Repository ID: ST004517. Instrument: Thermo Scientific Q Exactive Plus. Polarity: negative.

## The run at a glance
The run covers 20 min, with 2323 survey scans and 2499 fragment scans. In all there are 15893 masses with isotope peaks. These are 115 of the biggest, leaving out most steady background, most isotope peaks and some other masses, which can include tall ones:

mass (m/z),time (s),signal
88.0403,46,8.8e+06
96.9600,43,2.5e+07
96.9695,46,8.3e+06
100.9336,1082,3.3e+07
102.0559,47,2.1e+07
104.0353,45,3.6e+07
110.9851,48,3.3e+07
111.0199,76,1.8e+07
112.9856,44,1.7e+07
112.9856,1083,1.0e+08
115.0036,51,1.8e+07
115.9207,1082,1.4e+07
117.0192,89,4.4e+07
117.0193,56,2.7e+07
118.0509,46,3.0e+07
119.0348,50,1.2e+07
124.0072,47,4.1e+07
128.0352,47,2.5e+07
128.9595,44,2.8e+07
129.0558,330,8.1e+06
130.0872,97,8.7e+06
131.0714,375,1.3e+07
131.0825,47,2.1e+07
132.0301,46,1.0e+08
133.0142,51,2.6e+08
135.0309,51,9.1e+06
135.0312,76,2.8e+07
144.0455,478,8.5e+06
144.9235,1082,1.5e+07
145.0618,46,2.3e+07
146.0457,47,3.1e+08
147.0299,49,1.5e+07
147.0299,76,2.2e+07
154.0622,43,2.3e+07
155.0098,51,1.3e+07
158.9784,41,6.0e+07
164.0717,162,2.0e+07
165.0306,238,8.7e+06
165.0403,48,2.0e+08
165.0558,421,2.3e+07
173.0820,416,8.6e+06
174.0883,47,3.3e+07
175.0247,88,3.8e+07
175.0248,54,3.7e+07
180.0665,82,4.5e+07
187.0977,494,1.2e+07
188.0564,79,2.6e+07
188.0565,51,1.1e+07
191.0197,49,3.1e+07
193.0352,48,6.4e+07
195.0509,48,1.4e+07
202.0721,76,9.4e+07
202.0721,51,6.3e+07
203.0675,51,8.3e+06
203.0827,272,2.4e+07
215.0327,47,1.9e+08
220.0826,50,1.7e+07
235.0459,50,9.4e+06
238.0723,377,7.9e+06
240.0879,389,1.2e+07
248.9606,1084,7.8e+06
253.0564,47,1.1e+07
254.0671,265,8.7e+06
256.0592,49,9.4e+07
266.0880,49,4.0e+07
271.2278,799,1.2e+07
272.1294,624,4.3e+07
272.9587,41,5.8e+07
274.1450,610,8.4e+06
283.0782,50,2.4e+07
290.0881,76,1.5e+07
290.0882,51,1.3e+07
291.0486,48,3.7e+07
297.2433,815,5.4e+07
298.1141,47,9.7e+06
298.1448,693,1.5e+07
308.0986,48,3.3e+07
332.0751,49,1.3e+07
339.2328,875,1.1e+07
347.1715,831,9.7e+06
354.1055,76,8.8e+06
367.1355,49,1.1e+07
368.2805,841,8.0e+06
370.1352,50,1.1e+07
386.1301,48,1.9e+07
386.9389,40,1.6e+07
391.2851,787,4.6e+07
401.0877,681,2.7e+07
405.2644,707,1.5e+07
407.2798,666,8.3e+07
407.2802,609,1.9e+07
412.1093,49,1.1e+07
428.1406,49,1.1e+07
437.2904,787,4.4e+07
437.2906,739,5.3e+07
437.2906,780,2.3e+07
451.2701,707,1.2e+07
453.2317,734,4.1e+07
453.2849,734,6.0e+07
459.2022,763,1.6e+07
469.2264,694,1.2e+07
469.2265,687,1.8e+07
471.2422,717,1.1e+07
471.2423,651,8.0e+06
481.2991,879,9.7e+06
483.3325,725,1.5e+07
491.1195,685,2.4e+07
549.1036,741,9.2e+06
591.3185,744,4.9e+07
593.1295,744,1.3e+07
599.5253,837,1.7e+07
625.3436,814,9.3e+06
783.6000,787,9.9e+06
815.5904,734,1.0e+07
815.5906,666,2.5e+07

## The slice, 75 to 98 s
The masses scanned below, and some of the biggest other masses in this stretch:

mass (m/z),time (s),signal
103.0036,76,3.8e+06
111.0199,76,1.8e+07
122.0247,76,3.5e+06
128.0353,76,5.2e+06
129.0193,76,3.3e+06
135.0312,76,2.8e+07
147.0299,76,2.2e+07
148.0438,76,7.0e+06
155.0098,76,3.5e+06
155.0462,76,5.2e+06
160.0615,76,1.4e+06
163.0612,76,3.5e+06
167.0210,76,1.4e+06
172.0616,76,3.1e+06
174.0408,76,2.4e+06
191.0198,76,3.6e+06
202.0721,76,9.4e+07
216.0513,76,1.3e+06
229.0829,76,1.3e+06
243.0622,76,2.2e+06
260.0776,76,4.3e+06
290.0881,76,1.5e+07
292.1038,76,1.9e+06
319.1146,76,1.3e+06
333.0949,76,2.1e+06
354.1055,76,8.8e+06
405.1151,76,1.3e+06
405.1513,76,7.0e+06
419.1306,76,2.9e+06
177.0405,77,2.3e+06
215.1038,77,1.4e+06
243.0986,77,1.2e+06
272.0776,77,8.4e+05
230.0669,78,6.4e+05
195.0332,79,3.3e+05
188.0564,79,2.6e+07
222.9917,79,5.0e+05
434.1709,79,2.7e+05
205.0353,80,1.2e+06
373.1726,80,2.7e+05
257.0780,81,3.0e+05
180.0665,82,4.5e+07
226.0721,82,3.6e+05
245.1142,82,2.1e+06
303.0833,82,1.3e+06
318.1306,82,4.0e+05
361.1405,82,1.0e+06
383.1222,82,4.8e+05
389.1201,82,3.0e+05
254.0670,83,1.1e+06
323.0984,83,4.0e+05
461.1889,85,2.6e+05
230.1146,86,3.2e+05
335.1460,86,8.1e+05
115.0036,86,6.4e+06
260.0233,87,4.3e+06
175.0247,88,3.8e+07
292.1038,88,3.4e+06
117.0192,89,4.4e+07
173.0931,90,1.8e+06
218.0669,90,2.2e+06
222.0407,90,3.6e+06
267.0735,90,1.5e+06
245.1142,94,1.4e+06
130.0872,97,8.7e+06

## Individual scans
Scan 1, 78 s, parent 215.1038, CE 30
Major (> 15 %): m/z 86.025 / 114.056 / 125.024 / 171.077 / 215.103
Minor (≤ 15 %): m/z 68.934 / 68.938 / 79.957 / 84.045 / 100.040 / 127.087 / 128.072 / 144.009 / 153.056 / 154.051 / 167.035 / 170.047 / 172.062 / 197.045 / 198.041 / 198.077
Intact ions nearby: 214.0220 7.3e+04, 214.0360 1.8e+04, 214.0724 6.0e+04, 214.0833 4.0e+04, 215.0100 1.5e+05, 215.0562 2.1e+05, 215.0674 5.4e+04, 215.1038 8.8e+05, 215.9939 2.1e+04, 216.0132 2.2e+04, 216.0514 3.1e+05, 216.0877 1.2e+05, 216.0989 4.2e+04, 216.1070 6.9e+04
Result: Ion C9H15N2O4-, likely [M-H]- of C9H16N2O4; structure open. Confidence 0.93.
Possible structures for C9H16N2O4 [M-H]- (probability): H-thr-pro-oh, CC(O)C(N)C(=O)N1CCCC1C(=O)O 0.21; prolylthreonine, CC(O)C(NC(=O)C1CCCN1)C(=O)O 0.10; something else 0.69
Fragment ions: 84.045: C4H6NO-; 86.025: C3H4NO2-; 100.040: C4H6NO2-; 114.056: C5H8NO2-; 125.024: C6H5O3-; 127.087: C6H11N2O-; 128.072: C6H10NO2-; 153.056: C8H9O3-; 154.051: C7H8NO3-; 171.077: C7H11N2O3-; 172.062: C7H10NO4-; 198.077: C9H12NO4-; 215.103: C9H15N2O4- precursor

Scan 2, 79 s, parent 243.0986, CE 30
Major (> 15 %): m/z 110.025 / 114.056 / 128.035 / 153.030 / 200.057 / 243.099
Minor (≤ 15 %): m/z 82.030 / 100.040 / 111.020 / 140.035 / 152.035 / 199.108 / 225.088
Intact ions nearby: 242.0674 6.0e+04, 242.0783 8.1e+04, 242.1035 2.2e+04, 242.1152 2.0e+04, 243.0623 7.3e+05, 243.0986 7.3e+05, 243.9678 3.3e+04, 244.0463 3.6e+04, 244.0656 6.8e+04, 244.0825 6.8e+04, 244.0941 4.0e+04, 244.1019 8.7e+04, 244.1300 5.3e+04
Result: Composition C10H15N2O5-; not identified further. Confidence 1.00.
Fragment ions: 82.030: C4H4NO-; 100.040: C4H6NO2-; 110.025: C5H4NO2-; 111.020: C4H3N2O2-; 114.056: C5H8NO2-; 128.035: C5H6NO3-; 140.035: C6H6NO3-; 152.035: C7H6NO3-; 153.030: C6H5N2O3-; 199.108: C9H15N2O3-; 200.057: C8H10NO5-; 225.088: C10H13N2O4-; 243.099: C10H15N2O5- precursor

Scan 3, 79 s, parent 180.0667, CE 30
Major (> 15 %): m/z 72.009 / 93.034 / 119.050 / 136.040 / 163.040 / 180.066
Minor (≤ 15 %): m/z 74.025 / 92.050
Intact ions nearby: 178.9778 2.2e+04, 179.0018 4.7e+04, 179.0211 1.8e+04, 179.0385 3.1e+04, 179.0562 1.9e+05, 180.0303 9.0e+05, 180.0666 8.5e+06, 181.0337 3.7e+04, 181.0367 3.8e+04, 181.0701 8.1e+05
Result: [M-H]- of Tyrosine (C9H11NO3); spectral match. NC(Cc1ccc(O)cc1)C(=O)O.
Fragment ions: 72.009: C2H2NO2-; 74.025: C2H4NO2- glycinate; 93.034: C6H5O-; 119.050: C8H7O-; 163.040: C9H7O3-; 180.066: C9H10NO3- precursor

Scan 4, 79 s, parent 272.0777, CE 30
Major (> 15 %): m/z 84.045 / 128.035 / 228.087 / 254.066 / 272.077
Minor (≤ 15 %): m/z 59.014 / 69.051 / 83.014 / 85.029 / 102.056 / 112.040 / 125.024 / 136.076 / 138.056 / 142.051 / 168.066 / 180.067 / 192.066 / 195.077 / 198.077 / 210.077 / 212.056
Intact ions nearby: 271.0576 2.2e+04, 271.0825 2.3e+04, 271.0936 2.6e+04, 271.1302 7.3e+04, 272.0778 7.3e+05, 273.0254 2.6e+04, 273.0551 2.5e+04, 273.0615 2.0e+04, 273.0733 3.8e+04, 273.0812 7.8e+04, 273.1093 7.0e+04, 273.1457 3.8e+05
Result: Composition C11H14NO7-; not identified further. Confidence 1.00.
Fragment ions: 59.014: C2H3O2-; 83.014: C4H3O2-; 84.045: C4H6NO-; 85.029: C4H5O2-; 102.056: C4H8NO2-; 112.040: C5H6NO2-; 125.024: C6H5O3-; 128.035: C5H6NO3-; 136.076: C8H10NO-; 138.056: C7H8NO2-; 142.051: C6H8NO3-; 168.066: C8H10NO3-; 180.067: C9H10NO3-; 192.066: C10H10NO3-; 198.077: C9H12NO4-; 210.077: C10H12NO4-; 212.056: C9H10NO5-; 228.087: C10H14NO5-; 254.066: C11H12NO6-; 272.077: C11H14NO7- precursor

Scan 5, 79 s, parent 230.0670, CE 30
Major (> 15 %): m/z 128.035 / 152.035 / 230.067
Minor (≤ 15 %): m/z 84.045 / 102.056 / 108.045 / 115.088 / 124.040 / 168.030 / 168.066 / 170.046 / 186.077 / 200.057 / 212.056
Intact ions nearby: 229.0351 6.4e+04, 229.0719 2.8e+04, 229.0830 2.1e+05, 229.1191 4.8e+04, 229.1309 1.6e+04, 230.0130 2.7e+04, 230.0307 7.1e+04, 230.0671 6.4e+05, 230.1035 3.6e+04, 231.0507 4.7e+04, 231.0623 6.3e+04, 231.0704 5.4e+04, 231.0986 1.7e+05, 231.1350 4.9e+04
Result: Composition C9H12NO6-; not identified further. Confidence 1.00.
Fragment ions: 84.045: C4H6NO-; 102.056: C4H8NO2-; 108.045: C6H6NO-; 124.040: C6H6NO2-; 128.035: C5H6NO3-; 152.035: C7H6NO3-; 168.030: C7H6NO4-; 168.066: C8H10NO3-; 170.046: C7H8NO4-; 186.077: C8H12NO4-; 200.057: C8H10NO5-; 212.056: C9H10NO5-; 230.067: C9H12NO6- precursor

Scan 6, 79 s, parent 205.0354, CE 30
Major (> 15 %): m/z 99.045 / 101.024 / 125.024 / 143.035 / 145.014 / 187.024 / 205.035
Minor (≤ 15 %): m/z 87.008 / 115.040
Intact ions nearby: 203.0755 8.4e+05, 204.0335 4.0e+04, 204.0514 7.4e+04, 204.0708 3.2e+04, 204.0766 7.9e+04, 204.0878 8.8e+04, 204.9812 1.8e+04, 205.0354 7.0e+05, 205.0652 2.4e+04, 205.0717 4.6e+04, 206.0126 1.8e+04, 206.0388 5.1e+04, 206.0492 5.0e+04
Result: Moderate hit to 2-methylcitrate, C(=O)(O)C(O)(CC(=O)O)C(C)C(=O)O; C7H10O7 as [M-H]-. The formula is firmer than the structure.
Fragment ions: 87.008: C3H3O3-; 99.045: C5H7O2-; 101.024: C4H5O3-; 125.024: C6H5O3-; 143.035: C6H7O4-; 187.024: C7H7O6-; 205.035: C7H9O7- precursor

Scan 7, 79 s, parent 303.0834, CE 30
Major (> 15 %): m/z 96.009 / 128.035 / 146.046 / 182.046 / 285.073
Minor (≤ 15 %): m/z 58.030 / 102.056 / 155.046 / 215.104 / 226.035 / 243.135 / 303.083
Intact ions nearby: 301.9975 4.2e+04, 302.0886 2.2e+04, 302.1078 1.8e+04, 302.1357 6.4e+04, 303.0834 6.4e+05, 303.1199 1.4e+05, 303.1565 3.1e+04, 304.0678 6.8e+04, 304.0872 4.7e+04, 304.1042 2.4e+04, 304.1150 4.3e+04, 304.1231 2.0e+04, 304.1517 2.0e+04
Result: [M-H]- of spaglumic acid (C11H16N2O8); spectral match. CC(=O)NC(CC(=O)O)C(=O)NC(CCC(=O)O)C(=O)O.
Fragment ions: 58.030: C2H4NO-; 96.009: C4H2NO2-; 102.056: C4H8NO2-; 128.035: C5H6NO3-; 146.046: C5H8NO4-; 155.046: C6H7N2O3-; 182.046: C8H8NO4-; 226.035: C9H8NO6-; 285.073: C11H13N2O7-; 303.083: C11H15N2O8- precursor

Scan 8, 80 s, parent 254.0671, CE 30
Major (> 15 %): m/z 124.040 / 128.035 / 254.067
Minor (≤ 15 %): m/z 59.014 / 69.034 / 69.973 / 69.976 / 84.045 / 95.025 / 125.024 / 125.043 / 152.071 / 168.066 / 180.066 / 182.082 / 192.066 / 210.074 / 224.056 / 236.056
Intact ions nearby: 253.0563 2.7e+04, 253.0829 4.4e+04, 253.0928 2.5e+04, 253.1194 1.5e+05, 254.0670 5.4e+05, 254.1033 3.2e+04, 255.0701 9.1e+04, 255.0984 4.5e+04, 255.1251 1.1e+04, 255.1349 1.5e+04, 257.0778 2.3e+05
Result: Composition C11H12NO6-; not identified further. Confidence 1.00.
Fragment ions: 59.014: C2H3O2-; 69.034: C4H5O-; 84.045: C4H6NO-; 124.040: C6H6NO2-; 125.024: C6H5O3-; 128.035: C5H6NO3-; 152.071: C8H10NO2-; 168.066: C8H10NO3-; 180.066: C9H10NO3-; 182.082: C9H12NO3-; 192.066: C10H10NO3-; 224.056: C10H10NO5-; 236.056: C11H10NO5-; 254.067: C11H12NO6- precursor

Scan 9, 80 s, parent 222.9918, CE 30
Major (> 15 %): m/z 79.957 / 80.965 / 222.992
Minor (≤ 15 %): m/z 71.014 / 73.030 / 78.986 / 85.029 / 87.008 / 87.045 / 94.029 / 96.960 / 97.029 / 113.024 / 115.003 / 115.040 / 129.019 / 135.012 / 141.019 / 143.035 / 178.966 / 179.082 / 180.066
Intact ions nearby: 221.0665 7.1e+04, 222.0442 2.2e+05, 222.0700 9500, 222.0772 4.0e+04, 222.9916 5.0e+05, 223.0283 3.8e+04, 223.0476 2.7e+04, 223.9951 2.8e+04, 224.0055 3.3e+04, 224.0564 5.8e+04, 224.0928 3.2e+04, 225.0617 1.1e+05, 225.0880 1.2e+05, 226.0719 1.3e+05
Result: Ion C6H7O7S-, likely [M-H]- of C6H8O7S; structure open. Confidence 0.98.
Fragment ions: 71.014: C3H3O2-; 73.030: C3H5O2-; 78.986: CH3O2S-; 80.965: HO3S-; 85.029: C4H5O2-; 87.008: C3H3O3-; 87.045: C4H7O2-; 96.960: HO4S-; 97.029: C5H5O2-; 113.024: C5H5O3-; 115.003: C4H3O4-; 115.040: C5H7O3-; 129.019: C5H5O4-; 135.012: C4H7O3S-; 141.019: C6H5O4-; 143.035: C6H7O4-; 178.966: C4H3O6S-; 222.992: C6H7O7S- precursor

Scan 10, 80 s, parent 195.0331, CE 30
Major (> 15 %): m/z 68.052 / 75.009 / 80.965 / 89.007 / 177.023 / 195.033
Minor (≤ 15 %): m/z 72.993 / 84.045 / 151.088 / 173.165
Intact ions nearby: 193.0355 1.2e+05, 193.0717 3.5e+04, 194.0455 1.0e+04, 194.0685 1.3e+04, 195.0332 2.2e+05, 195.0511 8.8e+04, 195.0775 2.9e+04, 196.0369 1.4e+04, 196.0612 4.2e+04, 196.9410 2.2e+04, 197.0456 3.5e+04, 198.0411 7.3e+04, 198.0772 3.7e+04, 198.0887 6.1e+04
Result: Composition C6H11O5S-; not identified further. Confidence 0.92.
Fragment ions: 72.993: C2HO3-; 75.009: C2H3O3-; 80.965: HO3S-; 89.007: C3H5OS-; 177.023: C6H9O4S-; 195.033: C6H11O5S- precursor

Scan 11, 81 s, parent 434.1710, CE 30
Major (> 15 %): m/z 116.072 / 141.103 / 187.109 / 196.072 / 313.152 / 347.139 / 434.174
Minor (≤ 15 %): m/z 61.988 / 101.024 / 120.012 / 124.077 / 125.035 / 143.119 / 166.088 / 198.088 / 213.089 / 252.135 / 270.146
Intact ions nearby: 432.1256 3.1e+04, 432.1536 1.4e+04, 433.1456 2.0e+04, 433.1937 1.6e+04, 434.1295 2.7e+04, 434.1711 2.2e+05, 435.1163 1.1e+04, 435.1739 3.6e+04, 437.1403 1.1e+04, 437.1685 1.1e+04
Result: Unassigned.

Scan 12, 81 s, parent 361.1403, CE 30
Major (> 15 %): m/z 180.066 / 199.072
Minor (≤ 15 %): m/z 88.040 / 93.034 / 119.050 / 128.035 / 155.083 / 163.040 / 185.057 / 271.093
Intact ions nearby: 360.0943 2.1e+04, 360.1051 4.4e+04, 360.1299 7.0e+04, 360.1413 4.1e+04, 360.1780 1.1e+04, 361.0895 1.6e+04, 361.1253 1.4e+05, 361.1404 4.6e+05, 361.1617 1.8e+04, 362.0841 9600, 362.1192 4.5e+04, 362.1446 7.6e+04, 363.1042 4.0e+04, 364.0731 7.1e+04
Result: Elutes with scan 3, and the two masses fit one molecule, C9H11NO3, as [M-H]- there and [2M-H]- here. So this ion is probably C18H21N2O6-.
Fragment ions: 88.040: C3H6NO2-; 93.034: C6H5O-; 119.050: C8H7O-; 128.035: C5H6NO3-; 155.083: C7H11N2O2-; 163.040: C9H7O3-; 180.066: C9H10NO3-; 185.057: C7H9N2O4-; 199.072: C8H11N2O4-; 271.093: C11H15N2O6-

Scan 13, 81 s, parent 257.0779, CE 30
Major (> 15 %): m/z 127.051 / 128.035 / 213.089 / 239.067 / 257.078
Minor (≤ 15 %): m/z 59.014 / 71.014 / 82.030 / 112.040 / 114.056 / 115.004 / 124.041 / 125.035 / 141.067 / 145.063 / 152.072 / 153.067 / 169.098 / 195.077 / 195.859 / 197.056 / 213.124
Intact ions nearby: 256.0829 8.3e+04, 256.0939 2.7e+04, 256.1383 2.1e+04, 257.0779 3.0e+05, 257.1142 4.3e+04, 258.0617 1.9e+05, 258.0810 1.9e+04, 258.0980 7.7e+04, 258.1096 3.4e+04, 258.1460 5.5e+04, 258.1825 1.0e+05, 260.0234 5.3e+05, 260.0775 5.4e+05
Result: Composition C10H13N2O6-; not identified further. Confidence 1.00.
Fragment ions: 59.014: C2H3O2-; 71.014: C3H3O2-; 82.030: C4H4NO-; 112.040: C5H6NO2-; 114.056: C5H8NO2-; 115.004: C4H3O4-; 124.041: C6H6NO2-; 125.035: C5H5N2O2-; 127.051: C5H7N2O2-; 128.035: C5H6NO3-; 141.067: C6H9N2O2-; 145.063: C5H9N2O3-; 152.072: C8H10NO2-; 153.067: C7H9N2O2-; 169.098: C8H13N2O2-; 195.077: C9H11N2O3-; 197.056: C8H9N2O4-; 213.089: C9H13N2O4-; 239.067: C10H11N2O5-; 257.078: C10H13N2O6- precursor

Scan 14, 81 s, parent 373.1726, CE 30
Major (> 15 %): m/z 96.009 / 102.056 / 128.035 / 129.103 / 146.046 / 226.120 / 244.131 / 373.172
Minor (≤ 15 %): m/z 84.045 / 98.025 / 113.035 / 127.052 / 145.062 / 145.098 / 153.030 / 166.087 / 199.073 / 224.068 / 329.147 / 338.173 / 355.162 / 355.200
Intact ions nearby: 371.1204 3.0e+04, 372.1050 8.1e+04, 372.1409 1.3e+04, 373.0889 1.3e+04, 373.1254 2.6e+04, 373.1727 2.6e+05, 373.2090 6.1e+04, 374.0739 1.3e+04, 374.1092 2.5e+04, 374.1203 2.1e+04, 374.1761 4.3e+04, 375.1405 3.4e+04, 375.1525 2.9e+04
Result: Composition C15H25N4O7-; not identified further. Confidence 0.99.
Fragment ions: 84.045: C4H6NO-; 96.009: C4H2NO2-; 98.025: C4H4NO2-; 102.056: C4H8NO2-; 113.035: C4H5N2O2-; 127.052: C5H7N2O2-; 128.035: C5H6NO3-; 129.103: C6H13N2O-; 145.062: C5H9N2O3-; 145.098: C6H13N2O2-; 146.046: C5H8NO4-; 153.030: C6H5N2O3-; 166.087: C9H12NO2-; 199.073: C8H11N2O4-; 226.120: C10H16N3O3-; 244.131: C10H18N3O4-; 329.147: C13H21N4O6-; 355.162: C15H23N4O6-; 373.172: C15H25N4O7- precursor

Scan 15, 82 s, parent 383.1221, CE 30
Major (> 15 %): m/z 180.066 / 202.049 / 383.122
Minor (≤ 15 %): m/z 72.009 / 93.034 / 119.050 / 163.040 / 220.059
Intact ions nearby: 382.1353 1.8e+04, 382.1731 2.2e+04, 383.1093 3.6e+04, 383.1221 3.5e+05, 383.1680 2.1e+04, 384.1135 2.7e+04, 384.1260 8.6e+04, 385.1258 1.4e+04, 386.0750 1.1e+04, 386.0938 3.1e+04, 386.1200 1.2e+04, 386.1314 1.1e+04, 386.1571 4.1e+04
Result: Comes out with scan 3, and together they fit one molecule, C9H11NO3, as [M-H]- there and [2M+Na-2H]- here. That would make the ion C18H20N2NaO6-.
Fragment ions: 72.009: C2H2NO2-; 93.034: C6H5O-; 119.050: C8H7O-; 163.040: C9H7O3-; 180.066: C9H10NO3-; 202.049: C9H9NNaO3-; 220.059: C9H11NNaO4-; 383.122: C18H20N2NaO6- precursor

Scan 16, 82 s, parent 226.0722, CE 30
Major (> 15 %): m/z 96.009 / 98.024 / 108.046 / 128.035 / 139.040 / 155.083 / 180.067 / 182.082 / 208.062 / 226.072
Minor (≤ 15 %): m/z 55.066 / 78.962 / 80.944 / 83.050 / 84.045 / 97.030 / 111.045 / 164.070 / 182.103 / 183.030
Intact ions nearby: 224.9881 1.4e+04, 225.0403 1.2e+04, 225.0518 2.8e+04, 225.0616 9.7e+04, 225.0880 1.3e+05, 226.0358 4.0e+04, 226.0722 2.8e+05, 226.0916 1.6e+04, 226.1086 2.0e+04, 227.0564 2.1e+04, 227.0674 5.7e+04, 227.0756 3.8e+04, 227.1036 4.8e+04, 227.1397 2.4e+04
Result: Comes out with scan 3, and together they fit one molecule, C9H11NO3, as [M-H]- there and [M+HCOO]- here. So this ion is probably C10H12NO5-.
Fragment ions: 83.050: C5H7O-; 84.045: C4H6NO-; 96.009: C4H2NO2-; 97.030: C5H5O2-; 98.024: C4H4NO2-; 108.046: C6H6NO-; 111.045: C6H7O2-; 128.035: C5H6NO3-; 139.040: C7H7O3-; 180.067: C9H10NO3-; 182.082: C9H12NO3-; 183.030: C8H7O5-; 208.062: C10H10NO4-; 226.072: C10H12NO5- precursor

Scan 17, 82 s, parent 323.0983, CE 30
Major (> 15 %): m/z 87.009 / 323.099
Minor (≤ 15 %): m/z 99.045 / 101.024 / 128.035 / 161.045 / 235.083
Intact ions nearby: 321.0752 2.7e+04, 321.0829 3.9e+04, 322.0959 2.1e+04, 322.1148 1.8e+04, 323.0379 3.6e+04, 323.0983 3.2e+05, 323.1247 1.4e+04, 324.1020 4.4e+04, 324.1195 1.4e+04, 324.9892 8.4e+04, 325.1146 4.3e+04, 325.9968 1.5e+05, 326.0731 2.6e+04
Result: Ion C12H19O10-, likely [M-H]- of C12H20O10; structure open. Confidence 0.97.
Fragment ions: 87.009: C3H3O3-; 99.045: C5H7O2-; 101.024: C4H5O3-; 161.045: C6H9O5-; 235.083: C9H15O7-; 323.099: C12H19O10- precursor

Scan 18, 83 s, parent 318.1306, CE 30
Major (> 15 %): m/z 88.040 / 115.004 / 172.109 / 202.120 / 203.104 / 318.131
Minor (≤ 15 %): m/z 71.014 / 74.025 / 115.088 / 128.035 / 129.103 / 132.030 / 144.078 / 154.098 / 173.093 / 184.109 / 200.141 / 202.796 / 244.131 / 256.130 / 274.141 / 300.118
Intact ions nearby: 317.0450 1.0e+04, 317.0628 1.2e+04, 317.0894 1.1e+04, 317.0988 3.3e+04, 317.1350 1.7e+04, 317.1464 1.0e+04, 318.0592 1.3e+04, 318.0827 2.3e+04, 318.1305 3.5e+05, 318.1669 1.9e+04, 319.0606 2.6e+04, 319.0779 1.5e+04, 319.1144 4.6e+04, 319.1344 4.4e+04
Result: Ion C12H20N3O7-, likely [M-H]- of C12H21N3O7; structure open. Confidence 0.99.
Possible structures for C12H21N3O7 [M-H]- (probability): Ser-Val-Asp, CC(C)C(NC(=O)C(N)CO)C(=O)NC(CC(=O)O)C(=O)O 0.33; Val-Ser-Asp, CC(C)C(N)C(=O)NC(CO)C(=O)NC(CC(=O)O)C(=O)O 0.13; something else 0.54
Fragment ions: 71.014: C3H3O2-; 74.025: C2H4NO2-; 88.040: C3H6NO2-; 115.004: C4H3O4-; 115.088: C5H11N2O-; 128.035: C5H6NO3-; 129.103: C6H13N2O-; 132.030: C4H6NO4-; 144.078: C5H10N3O2-; 154.098: C7H12N3O-; 172.109: C7H14N3O2-; 173.093: C7H13N2O3-; 184.109: C8H14N3O2-; 202.120: C8H16N3O3-; 203.104: C8H15N2O4-; 256.130: C11H18N3O4-; 274.141: C11H20N3O5-; 318.131: C12H20N3O7- precursor

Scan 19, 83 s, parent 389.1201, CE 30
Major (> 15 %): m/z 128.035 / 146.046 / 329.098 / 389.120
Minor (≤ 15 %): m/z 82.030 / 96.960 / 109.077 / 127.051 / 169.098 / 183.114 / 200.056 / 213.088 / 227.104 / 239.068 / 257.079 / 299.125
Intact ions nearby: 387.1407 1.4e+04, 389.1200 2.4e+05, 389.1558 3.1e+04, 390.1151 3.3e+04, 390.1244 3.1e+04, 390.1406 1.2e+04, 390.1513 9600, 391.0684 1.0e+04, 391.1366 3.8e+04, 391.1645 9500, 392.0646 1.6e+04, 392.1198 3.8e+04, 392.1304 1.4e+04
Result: Tentative composition C15H21N2O10-. Confidence 0.65. Likely class: Carboxylic acids and derivatives.
Fragment ions: 82.030: C4H4NO-; 109.077: C6H9N2-; 127.051: C5H7N2O2-; 128.035: C5H6NO3-; 146.046: C5H8NO4-; 169.098: C8H13N2O2-; 183.114: C9H15N2O2-; 200.056: C8H10NO5-; 213.088: C9H13N2O4-; 227.104: C10H15N2O4-; 239.068: C10H11N2O5-; 257.079: C10H13N2O6-; 299.125: C13H19N2O6-; 329.098: C13H17N2O8-; 389.120: C15H21N2O10- precursor

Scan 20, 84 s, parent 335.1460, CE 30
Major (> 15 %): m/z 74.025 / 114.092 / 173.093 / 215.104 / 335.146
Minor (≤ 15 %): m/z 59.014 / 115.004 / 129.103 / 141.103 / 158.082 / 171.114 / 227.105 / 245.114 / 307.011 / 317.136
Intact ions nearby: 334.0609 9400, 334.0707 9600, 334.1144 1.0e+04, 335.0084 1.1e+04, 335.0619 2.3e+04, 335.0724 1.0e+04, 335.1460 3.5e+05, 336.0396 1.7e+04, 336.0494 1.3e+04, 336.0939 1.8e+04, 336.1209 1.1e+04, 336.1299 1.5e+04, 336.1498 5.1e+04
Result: Composition C13H23N2O8-; not identified further. Confidence 1.00. Likely class: Carboxylic acids and derivatives.
Fragment ions: 59.014: C2H3O2-; 74.025: C2H4NO2-; 114.092: C6H12NO-; 115.004: C4H3O4-; 129.103: C6H13N2O-; 141.103: C7H13N2O-; 158.082: C7H12NO3-; 171.114: C8H15N2O2-; 173.093: C7H13N2O3-; 215.104: C9H15N2O4-; 245.114: C10H17N2O5-; 317.136: C13H21N2O7-; 335.146: C13H23N2O8- precursor

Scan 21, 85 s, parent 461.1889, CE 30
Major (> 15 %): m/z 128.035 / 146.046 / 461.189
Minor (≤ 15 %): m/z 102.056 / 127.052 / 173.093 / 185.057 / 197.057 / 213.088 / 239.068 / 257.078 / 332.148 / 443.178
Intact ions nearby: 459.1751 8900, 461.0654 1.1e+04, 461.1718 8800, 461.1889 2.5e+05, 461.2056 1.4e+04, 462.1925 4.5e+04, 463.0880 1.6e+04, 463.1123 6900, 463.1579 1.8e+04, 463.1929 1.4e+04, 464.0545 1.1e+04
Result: Losses from the precursor: H2O to 443.178. Tentative formulas, best first: C18H29N4O10-, score 0.85. The first would be C18H30N4O10 as [M-H]-. If C18H29N4O10-: peaks explained: 443.178 C18H27N4O9-, 257.078 C10H13N2O6-, 239.068 C10H11N2O5-, 213.088 C9H13N2O4-, 197.057 C8H9N2O4-, 185.057 C7H9N2O4-, 173.093 C7H13N2O3-, 146.046 C5H8NO4-, 128.035 C5H6NO3-, 127.052 C5H7N2O2-, 102.056 C4H8NO2-.

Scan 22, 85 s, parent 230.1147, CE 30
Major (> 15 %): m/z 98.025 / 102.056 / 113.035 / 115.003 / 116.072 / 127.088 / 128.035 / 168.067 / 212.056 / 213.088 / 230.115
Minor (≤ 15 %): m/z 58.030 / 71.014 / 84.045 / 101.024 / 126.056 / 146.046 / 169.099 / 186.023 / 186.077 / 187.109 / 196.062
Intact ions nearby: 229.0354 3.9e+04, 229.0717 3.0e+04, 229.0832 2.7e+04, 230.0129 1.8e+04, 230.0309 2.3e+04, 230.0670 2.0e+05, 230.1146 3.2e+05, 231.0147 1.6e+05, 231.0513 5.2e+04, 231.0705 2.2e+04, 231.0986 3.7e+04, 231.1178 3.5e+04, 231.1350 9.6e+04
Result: Composition C9H16N3O4-; not identified further. Confidence 1.00.
Fragment ions: 58.030: C2H4NO-; 71.014: C3H3O2-; 84.045: C4H6NO-; 98.025: C4H4NO2-; 101.024: C4H5O3-; 102.056: C4H8NO2-; 113.035: C4H5N2O2-; 115.003: C4H3O4-; 116.072: C5H10NO2-; 126.056: C6H8NO2-; 127.088: C6H11N2O-; 128.035: C5H6NO3-; 146.046: C5H8NO4-; 168.067: C8H10NO3-; 169.099: C8H13N2O2-; 186.077: C8H12NO4-; 187.109: C8H15N2O3-; 213.088: C9H13N2O4-; 230.115: C9H16N3O4- precursor

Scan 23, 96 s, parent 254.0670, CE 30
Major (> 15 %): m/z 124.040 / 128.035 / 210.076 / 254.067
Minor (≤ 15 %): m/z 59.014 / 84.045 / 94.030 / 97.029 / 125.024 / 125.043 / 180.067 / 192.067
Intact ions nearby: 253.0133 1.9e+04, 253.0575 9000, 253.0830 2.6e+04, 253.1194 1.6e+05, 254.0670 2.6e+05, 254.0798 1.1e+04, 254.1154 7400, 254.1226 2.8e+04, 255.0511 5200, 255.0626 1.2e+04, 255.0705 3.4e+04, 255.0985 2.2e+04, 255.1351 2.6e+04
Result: Composition C11H12NO6-; not identified further. Confidence 1.00.
Fragment ions: 59.014: C2H3O2-; 84.045: C4H6NO-; 94.030: C5H4NO-; 97.029: C5H5O2-; 124.040: C6H6NO2-; 125.024: C6H5O3-; 128.035: C5H6NO3-; 180.067: C9H10NO3-; 192.067: C10H10NO3-; 210.076: C10H12NO4-; 254.067: C11H12NO6- precursor

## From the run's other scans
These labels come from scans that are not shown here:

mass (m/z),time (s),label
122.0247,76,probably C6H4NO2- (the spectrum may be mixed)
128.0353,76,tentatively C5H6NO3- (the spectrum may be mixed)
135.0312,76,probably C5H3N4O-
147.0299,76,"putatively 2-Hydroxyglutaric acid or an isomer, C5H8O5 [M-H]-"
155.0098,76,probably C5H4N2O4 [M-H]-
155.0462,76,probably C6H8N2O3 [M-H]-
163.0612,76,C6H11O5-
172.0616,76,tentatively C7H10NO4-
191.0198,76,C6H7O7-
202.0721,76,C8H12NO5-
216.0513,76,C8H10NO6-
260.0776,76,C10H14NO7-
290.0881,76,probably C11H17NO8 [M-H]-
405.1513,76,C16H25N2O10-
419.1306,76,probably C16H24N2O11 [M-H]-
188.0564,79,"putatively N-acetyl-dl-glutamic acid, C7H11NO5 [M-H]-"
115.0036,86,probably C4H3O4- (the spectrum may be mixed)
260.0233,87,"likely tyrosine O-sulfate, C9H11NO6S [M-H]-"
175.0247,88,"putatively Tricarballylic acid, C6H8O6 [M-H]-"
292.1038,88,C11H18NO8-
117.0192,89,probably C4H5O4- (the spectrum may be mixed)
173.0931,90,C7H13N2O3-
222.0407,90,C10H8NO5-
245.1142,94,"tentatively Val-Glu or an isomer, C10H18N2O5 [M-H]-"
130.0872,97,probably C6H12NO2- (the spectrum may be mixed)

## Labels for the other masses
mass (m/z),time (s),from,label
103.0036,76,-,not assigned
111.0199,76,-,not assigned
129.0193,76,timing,probably [M-H-H2O]- of the molecule that gives 147.0299 (putatively 2-Hydroxyglutaric acid or an isomer)
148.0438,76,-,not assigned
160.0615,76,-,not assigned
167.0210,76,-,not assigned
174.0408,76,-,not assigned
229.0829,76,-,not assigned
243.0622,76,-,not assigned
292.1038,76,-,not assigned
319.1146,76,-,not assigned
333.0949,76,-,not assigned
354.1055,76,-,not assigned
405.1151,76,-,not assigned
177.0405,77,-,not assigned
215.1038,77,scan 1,probably C9H16N2O4 [M-H]-
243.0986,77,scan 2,C10H15N2O5-
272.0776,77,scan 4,C11H14NO7-
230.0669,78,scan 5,C9H12NO6-
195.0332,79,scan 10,C6H11O5S-
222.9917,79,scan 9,probably C6H8O7S [M-H]-
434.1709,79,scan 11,not assigned
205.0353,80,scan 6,"tentatively 2-methylcitrate or an isomer, C7H10O7 [M-H]-"
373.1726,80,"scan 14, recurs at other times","C15H25N4O7- (perhaps background, or a peak's tail)"
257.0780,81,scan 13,C10H13N2O6-
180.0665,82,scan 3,"putatively Tyrosine, C9H11NO3 [M-H]-"
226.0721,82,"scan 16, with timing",probably [M+HCOO]- of the molecule that gives 180.0665 (putatively Tyrosine)
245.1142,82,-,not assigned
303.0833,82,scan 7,"putatively spaglumic acid, C11H16N2O8 [M-H]-"
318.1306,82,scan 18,probably C12H21N3O7 [M-H]-
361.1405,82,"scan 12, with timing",probably [2M-H]- of the molecule that gives 180.0665 (putatively Tyrosine)
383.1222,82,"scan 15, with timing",probably [2M+Na-2H]- of the molecule that gives 180.0665 (putatively Tyrosine)
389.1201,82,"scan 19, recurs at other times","tentatively C15H21N2O10- (perhaps background, or a peak's tail)"
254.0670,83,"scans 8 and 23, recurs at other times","C11H12NO6- (perhaps background, or a peak's tail)"
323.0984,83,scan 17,probably C12H20O10 [M-H]-
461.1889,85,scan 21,not assigned
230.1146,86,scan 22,C9H16N3O4-
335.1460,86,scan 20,C13H23N2O8-
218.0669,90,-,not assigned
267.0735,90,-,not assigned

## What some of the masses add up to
- At 76 s, 2 masses probably come from one molecule, putatively 2-Hydroxyglutaric acid or an isomer (C5H8O5): 147.0299 [M-H]- and 129.0193 [M-H-H2O]-.
- At 82 s, 4 masses probably come from one molecule, putatively Tyrosine (C9H11NO3): 180.0665 [M-H]-, 226.0721 [M+HCOO]-, 361.1405 [2M-H]- and 383.1222 [2M+Na-2H]-.